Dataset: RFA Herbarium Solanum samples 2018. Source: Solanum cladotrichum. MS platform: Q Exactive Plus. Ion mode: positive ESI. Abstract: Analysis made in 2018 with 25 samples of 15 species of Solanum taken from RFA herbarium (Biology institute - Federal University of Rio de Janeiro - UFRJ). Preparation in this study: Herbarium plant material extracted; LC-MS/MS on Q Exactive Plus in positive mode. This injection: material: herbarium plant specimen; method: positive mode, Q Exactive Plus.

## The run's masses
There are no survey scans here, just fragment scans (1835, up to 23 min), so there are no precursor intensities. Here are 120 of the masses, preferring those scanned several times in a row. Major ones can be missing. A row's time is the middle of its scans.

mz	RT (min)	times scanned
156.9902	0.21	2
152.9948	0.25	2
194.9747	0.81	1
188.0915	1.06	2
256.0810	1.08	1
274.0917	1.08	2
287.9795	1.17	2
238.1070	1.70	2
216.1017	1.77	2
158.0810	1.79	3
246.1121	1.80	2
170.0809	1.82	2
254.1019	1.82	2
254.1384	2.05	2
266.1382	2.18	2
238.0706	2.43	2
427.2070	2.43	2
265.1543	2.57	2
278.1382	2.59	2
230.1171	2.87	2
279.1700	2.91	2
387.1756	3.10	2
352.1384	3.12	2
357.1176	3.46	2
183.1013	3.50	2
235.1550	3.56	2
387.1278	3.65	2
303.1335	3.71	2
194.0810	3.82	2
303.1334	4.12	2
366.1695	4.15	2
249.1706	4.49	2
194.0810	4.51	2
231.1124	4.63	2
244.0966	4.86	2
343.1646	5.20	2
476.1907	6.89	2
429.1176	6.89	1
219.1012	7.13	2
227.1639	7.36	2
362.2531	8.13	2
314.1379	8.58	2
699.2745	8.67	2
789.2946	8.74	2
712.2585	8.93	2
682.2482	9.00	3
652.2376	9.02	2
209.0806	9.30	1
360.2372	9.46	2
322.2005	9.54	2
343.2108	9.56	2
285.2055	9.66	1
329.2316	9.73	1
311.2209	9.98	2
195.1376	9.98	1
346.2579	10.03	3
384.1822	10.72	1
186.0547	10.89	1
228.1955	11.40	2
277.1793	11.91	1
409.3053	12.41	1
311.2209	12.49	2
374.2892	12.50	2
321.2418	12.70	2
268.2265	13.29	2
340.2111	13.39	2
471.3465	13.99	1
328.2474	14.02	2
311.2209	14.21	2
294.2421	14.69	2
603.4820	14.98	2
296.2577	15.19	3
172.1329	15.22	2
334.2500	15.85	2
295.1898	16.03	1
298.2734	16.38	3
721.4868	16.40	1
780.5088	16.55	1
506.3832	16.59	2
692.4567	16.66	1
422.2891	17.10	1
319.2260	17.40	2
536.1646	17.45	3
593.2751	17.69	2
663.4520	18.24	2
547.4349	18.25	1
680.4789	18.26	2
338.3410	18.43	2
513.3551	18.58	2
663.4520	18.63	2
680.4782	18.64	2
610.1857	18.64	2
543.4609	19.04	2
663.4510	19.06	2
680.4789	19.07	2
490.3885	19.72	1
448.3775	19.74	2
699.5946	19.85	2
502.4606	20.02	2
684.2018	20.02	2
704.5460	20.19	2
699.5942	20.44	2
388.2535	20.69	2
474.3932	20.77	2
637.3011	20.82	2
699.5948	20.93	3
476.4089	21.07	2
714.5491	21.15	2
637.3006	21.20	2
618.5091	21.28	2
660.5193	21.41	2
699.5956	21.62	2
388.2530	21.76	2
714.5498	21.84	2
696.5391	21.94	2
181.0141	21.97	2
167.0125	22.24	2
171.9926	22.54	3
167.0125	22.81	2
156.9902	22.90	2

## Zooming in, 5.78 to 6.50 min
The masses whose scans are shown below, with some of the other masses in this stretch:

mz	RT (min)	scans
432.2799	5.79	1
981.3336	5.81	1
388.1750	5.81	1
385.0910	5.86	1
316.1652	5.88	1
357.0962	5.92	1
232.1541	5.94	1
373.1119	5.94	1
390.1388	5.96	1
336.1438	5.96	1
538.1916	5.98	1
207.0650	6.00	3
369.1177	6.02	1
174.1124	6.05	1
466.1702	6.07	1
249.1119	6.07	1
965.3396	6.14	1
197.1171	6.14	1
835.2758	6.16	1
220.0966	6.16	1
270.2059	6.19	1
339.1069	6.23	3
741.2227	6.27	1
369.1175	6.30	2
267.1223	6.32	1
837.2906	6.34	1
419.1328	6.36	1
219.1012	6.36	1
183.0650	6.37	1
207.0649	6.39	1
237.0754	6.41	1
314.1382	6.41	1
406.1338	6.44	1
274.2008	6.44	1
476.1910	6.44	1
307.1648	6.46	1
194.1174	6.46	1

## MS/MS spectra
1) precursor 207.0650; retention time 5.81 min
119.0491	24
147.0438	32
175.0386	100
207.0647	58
The ion is C11H11O4+. Estimated probability 1.00.
Assigned peaks: 119.0491: C8H7O+ loss of C3H4O3; 147.0438: C9H7O2+ loss of C2H4O2; 175.0386: C10H7O3+ loss of CH4O; 207.0647: C11H11O4+ (precursor)

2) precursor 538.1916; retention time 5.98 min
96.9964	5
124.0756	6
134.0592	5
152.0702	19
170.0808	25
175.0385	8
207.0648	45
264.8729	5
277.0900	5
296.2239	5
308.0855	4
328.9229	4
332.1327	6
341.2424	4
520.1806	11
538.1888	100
C25H32NO12+; most likely C25H31NO12 as [M+H]+. No structure assigned. Estimated probability 0.96.
Candidates for C25H31NO12 [M+H]+, with the chance of each: COc1cc(C=CC(=O)OCC2OC(OCc3cnc(C)c(O)c3CO)C(O)C(O)C2O)cc(OC)c1O (in silico) 19%; none of these 81%
Assigned peaks: 124.0756: C7H10NO+; 134.0592: C8H8NO+; 152.0702: C8H10NO2+; 170.0808: C8H12NO3+; 175.0385: C10H7O3+; 207.0648: C11H11O4+; 332.1327: C14H22NO8+; 520.1806: C25H30NO11+ loss of H2O; 538.1888: C25H32NO12+ (precursor)

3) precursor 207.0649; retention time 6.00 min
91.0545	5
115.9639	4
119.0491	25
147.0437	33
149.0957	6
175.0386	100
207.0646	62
The ion is C11H11O4+. Possibly formed in the source. Estimated probability 1.00.
Assigned peaks: 91.0545: C7H7+; 119.0491: C8H7O+ loss of C3H4O3; 147.0437: C9H7O2+ loss of C2H4O2; 175.0386: C10H7O3+ loss of CH4O; 207.0646: C11H11O4+ (precursor)

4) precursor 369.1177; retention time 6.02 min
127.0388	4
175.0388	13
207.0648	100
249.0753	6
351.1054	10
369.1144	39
[M+H-H2O]+ of C17H22O10; a weak lead is Sinapoylhexoside, COc1cc(C=CC(=O)OC2OC(CO)C(O)C(O)C2O)cc(OC)c1O or something close to it. Estimated probability 0.63. Class: Cinnamic acids and derivatives.
Candidates for C17H22O10 [M+H-H2O]+, with the chance of each: Sinapoylhexoside, COc1cc(C=CC(=O)OC2OC(CO)C(O)C(O)C2O)cc(OC)c1O 14%; COc1cc(C=CC(=O)OC(C=O)C(O)C(O)C(O)CO)cc(OC)c1O 7%; COc1cc(C=CC(=O)OC2C(O)OC(CO)C(O)C2O)cc(OC)c1O (in silico) 3%; none of these 76%
Assigned peaks: 127.0388: C6H7O3+; 175.0388: C10H7O3+; 207.0648: C11H11O4+; 249.0753: C13H13O5+; 369.1144: C17H21O9+ (precursor)

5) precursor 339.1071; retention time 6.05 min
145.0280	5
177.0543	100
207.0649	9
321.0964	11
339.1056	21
The ion is C16H19O8+. Estimated probability 1.00.
Assigned peaks: 145.0280: C9H5O2+; 177.0543: C10H9O3+; 207.0649: C11H11O4+; 321.0964: C16H17O7+ loss of H2O; 339.1056: C16H19O8+ (precursor)

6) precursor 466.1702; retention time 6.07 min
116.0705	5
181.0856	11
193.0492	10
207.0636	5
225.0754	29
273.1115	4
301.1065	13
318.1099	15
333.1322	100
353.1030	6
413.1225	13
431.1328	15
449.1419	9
C22H28NO10+; most likely C22H24O10 as [M+NH4]+. No structure assigned. Estimated probability 0.82.
Candidates for C22H24O10 [M+NH4]+, with the chance of each: COc1cc(C2C(C(=O)O)C(C(=O)O)C2c2cc(OC)c(O)c(OC)c2)cc(OC)c1O (in silico) 10%; COc1cc(C2C(C(=O)O)C(C(=O)O)C2c2cc(O)c(OC)c(OC)c2)cc(O)c1OC (in silico) 4%; none of these 86%
Assigned peaks: 181.0856: C10H13O3+; 193.0492: C10H9O4+; 225.0754: C11H13O5+; 273.1115: C16H17O4+; 301.1065: C17H17O5+; 318.1099: C17H18O6+•; 333.1322: C18H21O6+; 413.1225: C22H21O8+ loss of 2 H2O + NH3; 431.1328: C22H23O9+ loss of H2O + NH3

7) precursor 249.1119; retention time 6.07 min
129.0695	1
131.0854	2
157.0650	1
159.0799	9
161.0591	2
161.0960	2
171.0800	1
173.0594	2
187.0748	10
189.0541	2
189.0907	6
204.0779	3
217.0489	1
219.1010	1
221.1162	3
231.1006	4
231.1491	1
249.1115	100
The ion is C14H17O4+. Estimated probability 1.00.
Assigned peaks: 129.0695: C10H9+; 131.0854: C10H11+; 157.0650: C11H9O+ loss of C3H8O3; 159.0799: C11H11O+ loss of C3H6O3; 161.0591: C10H9O2+ loss of C4H8O2; 161.0960: C11H13O+ loss of C3H4O3; 171.0800: C12H11O+ loss of C2H6O3; 173.0594: C11H9O2+ loss of C3H8O2; 187.0748: C12H11O2+ loss of C2H6O2; 189.0541: C11H9O3+ loss of C3H8O; 189.0907: C12H13O2+ loss of C2H4O2; 204.0779: C12H12O3+•; 219.1010: C13H15O3+ loss of CH2O; 221.1162: C13H17O3+ loss of CO; 231.1006: C14H15O3+ loss of H2O; 249.1115: C14H17O4+ (precursor)

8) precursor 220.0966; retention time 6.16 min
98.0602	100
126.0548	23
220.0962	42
The ion is C12H14NO3+. Estimated probability 0.99.
Assigned peaks: 98.0602: C5H8NO+; 126.0548: C6H8NO2+ loss of C6H6O; 220.0962: C12H14NO3+ (precursor)

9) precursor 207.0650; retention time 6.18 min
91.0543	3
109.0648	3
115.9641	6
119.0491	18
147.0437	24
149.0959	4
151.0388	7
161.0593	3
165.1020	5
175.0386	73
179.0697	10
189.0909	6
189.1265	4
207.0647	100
The ion is C11H11O4+. Estimated probability 1.00. Class: Cinnamic acids and derivatives.
Assigned peaks: 91.0543: C7H7+; 109.0648: C7H9O+ loss of C4H2O3; 119.0491: C8H7O+ loss of C3H4O3; 147.0437: C9H7O2+ loss of C2H4O2; 151.0388: C8H7O3+ loss of C3H4O; 161.0593: C10H9O2+ loss of CH2O2; 175.0386: C10H7O3+ loss of CH4O; 179.0697: C10H11O3+ loss of CO; 207.0647: C11H11O4+ (precursor)

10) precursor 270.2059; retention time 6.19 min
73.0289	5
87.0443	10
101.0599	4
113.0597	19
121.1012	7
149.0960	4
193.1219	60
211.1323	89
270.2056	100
The ion is C15H28NO3+. Estimated probability 1.00.
Assigned peaks: 73.0289: C3H5O2+; 87.0443: C4H7O2+; 101.0599: C5H9O2+; 113.0597: C6H9O2+; 121.1012: C9H13+; 193.1219: C12H17O2+; 211.1323: C12H19O3+ loss of C3H9N; 270.2056: C15H28NO3+ (precursor)

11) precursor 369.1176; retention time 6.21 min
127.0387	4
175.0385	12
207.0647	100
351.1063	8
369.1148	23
The ion is C17H21O9+. Estimated probability 1.00.
Assigned peaks: 127.0387: C6H7O3+; 175.0385: C10H7O3+; 207.0647: C11H11O4+; 351.1063: C17H19O8+ loss of H2O; 369.1148: C17H21O9+ (precursor)

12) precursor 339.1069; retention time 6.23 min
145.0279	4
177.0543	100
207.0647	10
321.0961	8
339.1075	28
The ion is C16H19O8+. Estimated probability 1.00. Class: Cinnamic acids and derivatives.
Assigned peaks: 145.0279: C9H5O2+; 177.0543: C10H9O3+; 207.0647: C11H11O4+; 321.0961: C16H17O7+ loss of H2O; 339.1075: C16H19O8+ (precursor)

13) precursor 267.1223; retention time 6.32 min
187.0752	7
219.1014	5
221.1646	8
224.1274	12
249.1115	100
C14H19O5+; most likely C14H18O5 as [M+H]+. No structure assigned. Estimated probability 0.94.
Assigned peaks: 187.0752: C12H11O2+; 219.1014: C13H15O3+ loss of CH4O2; 249.1115: C14H17O4+ loss of H2O

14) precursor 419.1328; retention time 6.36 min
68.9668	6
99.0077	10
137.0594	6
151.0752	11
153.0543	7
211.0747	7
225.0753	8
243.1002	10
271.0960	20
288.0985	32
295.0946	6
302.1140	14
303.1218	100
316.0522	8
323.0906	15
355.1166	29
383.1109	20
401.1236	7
C21H23O9+; most likely C21H22O9 as [M+H]+. No structure assigned. Estimated probability 0.94.
Assigned peaks: 99.0077: C4H3O3+; 137.0594: C8H9O2+; 151.0752: C9H11O2+; 153.0543: C8H9O3+; 211.0747: C14H11O2+; 225.0753: C11H13O5+; 243.1002: C15H15O3+; 271.0960: C16H15O4+; 288.0985: C16H16O5+•; 302.1140: C17H18O5+•; 303.1218: C17H19O5+; 323.0906: C19H15O5+; 355.1166: C20H19O6+ loss of CH2O2 + H2O; 383.1109: C21H19O7+ loss of 2 H2O; 401.1236: C21H21O8+ loss of H2O

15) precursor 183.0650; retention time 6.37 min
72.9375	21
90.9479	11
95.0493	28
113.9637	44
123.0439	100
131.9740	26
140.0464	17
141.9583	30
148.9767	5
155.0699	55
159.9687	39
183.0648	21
The ion is C9H11O4+. Estimated probability 1.00.
Assigned peaks: 95.0493: C6H7O+ loss of C3H4O3; 123.0439: C7H7O2+ loss of C2H4O2; 140.0464: C7H8O3+•; 155.0699: C8H11O3+ loss of CO; 183.0648: C9H11O4+ (precursor)

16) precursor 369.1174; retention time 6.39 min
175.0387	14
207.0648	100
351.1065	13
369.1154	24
The ion is C17H21O9+. Estimated probability 1.00.
Assigned peaks: 175.0387: C10H7O3+; 207.0648: C11H11O4+; 351.1065: C17H19O8+ loss of H2O; 369.1154: C17H21O9+ (precursor)

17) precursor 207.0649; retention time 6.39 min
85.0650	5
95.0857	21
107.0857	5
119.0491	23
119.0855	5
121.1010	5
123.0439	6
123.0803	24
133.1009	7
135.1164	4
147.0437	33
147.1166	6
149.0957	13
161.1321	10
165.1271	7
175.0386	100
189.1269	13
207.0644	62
Likely Sinapic acid, COc1cc(C=CC(=O)O)cc(OC)c1O (C11H12O5, [M+H-H2O]+). Estimated probability 0.79. Class: Cinnamic acids and derivatives.
Candidates for C11H12O5 [M+H-H2O]+, with the chance of each: Sinapic acid, COc1cc(C=CC(=O)O)cc(OC)c1O 79%; none of these 21%
Assigned peaks: 107.0857: C8H11+ loss of C3O4; 119.0491: C8H7O+ loss of C3H4O3; 119.0855: C9H11+ loss of C2O4; 123.0439: C7H7O2+ loss of C4H4O2; 123.0803: C8H11O+ loss of C3O3; 147.0437: C9H7O2+ coumaroyl acylium; 175.0386: C10H7O3+ loss of CH4O; 207.0644: C11H11O4+ (precursor)

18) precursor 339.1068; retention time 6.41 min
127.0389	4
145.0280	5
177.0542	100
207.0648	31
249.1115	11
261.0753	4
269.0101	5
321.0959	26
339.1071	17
The ion is C16H19O8+. Estimated probability 1.00.
Assigned peaks: 127.0389: C6H7O3+; 145.0280: C9H5O2+; 177.0542: C10H9O3+; 207.0648: C11H11O4+; 249.1115: C14H17O4+ loss of C2H2O4; 261.0753: C14H13O5+ loss of C2H6O3; 321.0959: C16H17O7+ loss of H2O; 339.1071: C16H19O8+ (precursor)

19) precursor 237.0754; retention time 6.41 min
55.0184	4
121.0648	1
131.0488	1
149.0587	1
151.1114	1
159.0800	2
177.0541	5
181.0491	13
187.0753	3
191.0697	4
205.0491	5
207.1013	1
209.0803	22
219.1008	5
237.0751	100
The ion is C12H13O5+. Estimated probability 1.00.
Assigned peaks: 55.0184: C3H3O+; 121.0648: C8H9O+; 131.0488: C9H7O+; 149.0587: C9H9O2+ loss of C3H4O3; 159.0800: C11H11O+ loss of CH2O4; 177.0541: C10H9O3+ loss of C2H4O2; 181.0491: C9H9O4+ loss of C3H4O; 191.0697: C11H11O3+ loss of CH2O2; 205.0491: C11H9O4+ loss of CH4O; 209.0803: C11H13O4+ loss of CO; 237.0751: C12H13O5+ (precursor)

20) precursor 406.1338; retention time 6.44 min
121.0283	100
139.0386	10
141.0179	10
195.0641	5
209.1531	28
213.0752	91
C16H24NO11+; most likely C16H20O11 as [M+NH4]+. No structure assigned. Estimated probability 0.98.
Assigned peaks: 121.0283: C7H5O2+; 139.0386: C7H7O3+; 141.0179: C6H5O4+; 195.0641: C10H11O4+; 209.1531: C13H21O2+; 213.0752: C10H13O5+

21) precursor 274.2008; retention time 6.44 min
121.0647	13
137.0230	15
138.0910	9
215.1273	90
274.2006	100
The ion is best explained as C14H28NO4+.
Assigned peaks: 121.0647: C8H9O+; 138.0910: C8H12NO+; 215.1273: C11H19O4+ loss of C3H9N; 274.2006: C14H28NO4+ (precursor)

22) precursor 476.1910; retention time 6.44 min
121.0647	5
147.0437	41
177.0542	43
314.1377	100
C24H30NO9+; most likely C24H29NO9 as [M+H]+. No structure assigned. Estimated probability 0.99.
Candidates for C24H29NO9 [M+H]+, with the chance of each: COc1cc(C=CC(=O)NCCc2ccc(O)cc2)ccc1OC1OC(CO)C(O)C(O)C1O 48%; N-feruloyl tyramine-4-O-glucoside, COc1cc(C=CC(=O)NCCc2ccc(OC3OC(CO)C(O)C(O)C3O)cc2)ccc1O 9%; none of these 43%
Assigned peaks: 121.0647: C8H9O+; 147.0437: C9H7O2+; 177.0542: C10H9O3+; 314.1377: C18H20NO4+

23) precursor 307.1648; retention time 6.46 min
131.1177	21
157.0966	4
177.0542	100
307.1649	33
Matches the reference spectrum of N-(4-acetamidobutyl)-3-(4-hydroxy-3-methoxyphenyl)prop-2-enamide. Formula C16H22N2O4, ion [M+H]+, structure c1(O)ccc(C=CC(=O)NCCCCNC(C)=O)cc1OC.
Assigned peaks: 131.1177: C6H15N2O+; 157.0966: C7H13N2O2+; 177.0542: C10H9O3+ feruloyl acylium; 307.1649: C16H23N2O4+ (precursor)

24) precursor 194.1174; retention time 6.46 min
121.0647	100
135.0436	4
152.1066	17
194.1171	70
C11H16NO2+; most likely C11H15NO2 as [M+H]+. No structure assigned. Estimated probability 0.91.
Candidates for C11H15NO2 [M+H]+, with the chance of each: N-[2-(4-hydroxyphenyl)ethyl]propanamide, CCC(=O)NCCc1ccc(O)cc1 12%; none of these 88%
Assigned peaks: 121.0647: C8H9O+ loss of C3H7NO; 135.0436: C8H7O2+ loss of C3H9N; 152.1066: C9H14NO+ loss of C2H2O; 194.1171: C11H16NO2+ (precursor)

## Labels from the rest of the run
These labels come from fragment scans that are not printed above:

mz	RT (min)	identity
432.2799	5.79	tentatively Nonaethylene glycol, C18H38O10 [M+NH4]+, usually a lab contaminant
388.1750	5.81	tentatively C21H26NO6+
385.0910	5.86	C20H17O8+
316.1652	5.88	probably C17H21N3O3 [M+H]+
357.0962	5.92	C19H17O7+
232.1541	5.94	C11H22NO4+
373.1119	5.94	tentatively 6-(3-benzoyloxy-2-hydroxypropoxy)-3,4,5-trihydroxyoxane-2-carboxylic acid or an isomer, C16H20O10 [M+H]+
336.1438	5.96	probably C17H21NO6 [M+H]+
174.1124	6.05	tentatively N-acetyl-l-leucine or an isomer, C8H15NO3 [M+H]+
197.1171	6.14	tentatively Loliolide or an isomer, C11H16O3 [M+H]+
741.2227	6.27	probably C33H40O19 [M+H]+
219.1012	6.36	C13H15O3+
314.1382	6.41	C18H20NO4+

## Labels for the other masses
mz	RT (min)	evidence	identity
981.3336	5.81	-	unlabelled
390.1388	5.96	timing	probably [M+NH4]+ of the molecule that gives 373.1119 (C16H20O10)
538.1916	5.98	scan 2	probably C25H31NO12 [M+H]+
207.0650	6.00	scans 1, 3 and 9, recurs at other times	C11H11O4+ (perhaps background, or a peak's tail)
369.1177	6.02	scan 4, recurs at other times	tentatively Sinapoylhexoside or an isomer, C17H22O10 [M+H-H2O]+ (perhaps background, or a peak's tail)
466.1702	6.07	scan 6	probably C22H24O10 [M+NH4]+
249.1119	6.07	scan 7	C14H17O4+
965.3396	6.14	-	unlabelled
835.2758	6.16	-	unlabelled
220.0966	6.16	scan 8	C12H14NO3+
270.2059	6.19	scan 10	C15H28NO3+
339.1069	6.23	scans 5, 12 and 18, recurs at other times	C16H19O8+ (perhaps background, or a peak's tail)
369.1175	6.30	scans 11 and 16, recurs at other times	C17H21O9+ (perhaps background, or a peak's tail)
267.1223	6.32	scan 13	probably C14H18O5 [M+H]+
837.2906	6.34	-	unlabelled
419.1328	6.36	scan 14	probably C21H22O9 [M+H]+
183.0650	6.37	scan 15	C9H11O4+
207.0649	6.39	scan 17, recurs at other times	likely Sinapic acid, C11H12O5 [M+H-H2O]+ (perhaps background, or a peak's tail)
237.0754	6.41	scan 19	C12H13O5+
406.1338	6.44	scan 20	probably C16H20O11 [M+NH4]+
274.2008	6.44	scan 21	C14H28NO4+
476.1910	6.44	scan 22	probably C24H29NO9 [M+H]+
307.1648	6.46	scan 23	putatively N-(4-acetamidobutyl)-3-(4-hydroxy-3-methoxyphenyl)prop-2-enamide, C16H22N2O4 [M+H]+
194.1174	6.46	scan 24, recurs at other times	probably C11H15NO2 [M+H]+ (perhaps background, or a peak's tail)

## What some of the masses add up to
- At 5.94 min, 2 masses probably come from one molecule, tentatively 6-(3-benzoyloxy-2-hydroxypropoxy)-3,4,5-trihydroxyoxane-2-carboxylic acid or an isomer (C16H20O10): 373.1119 [M+H]+ and 390.1388 [M+NH4]+.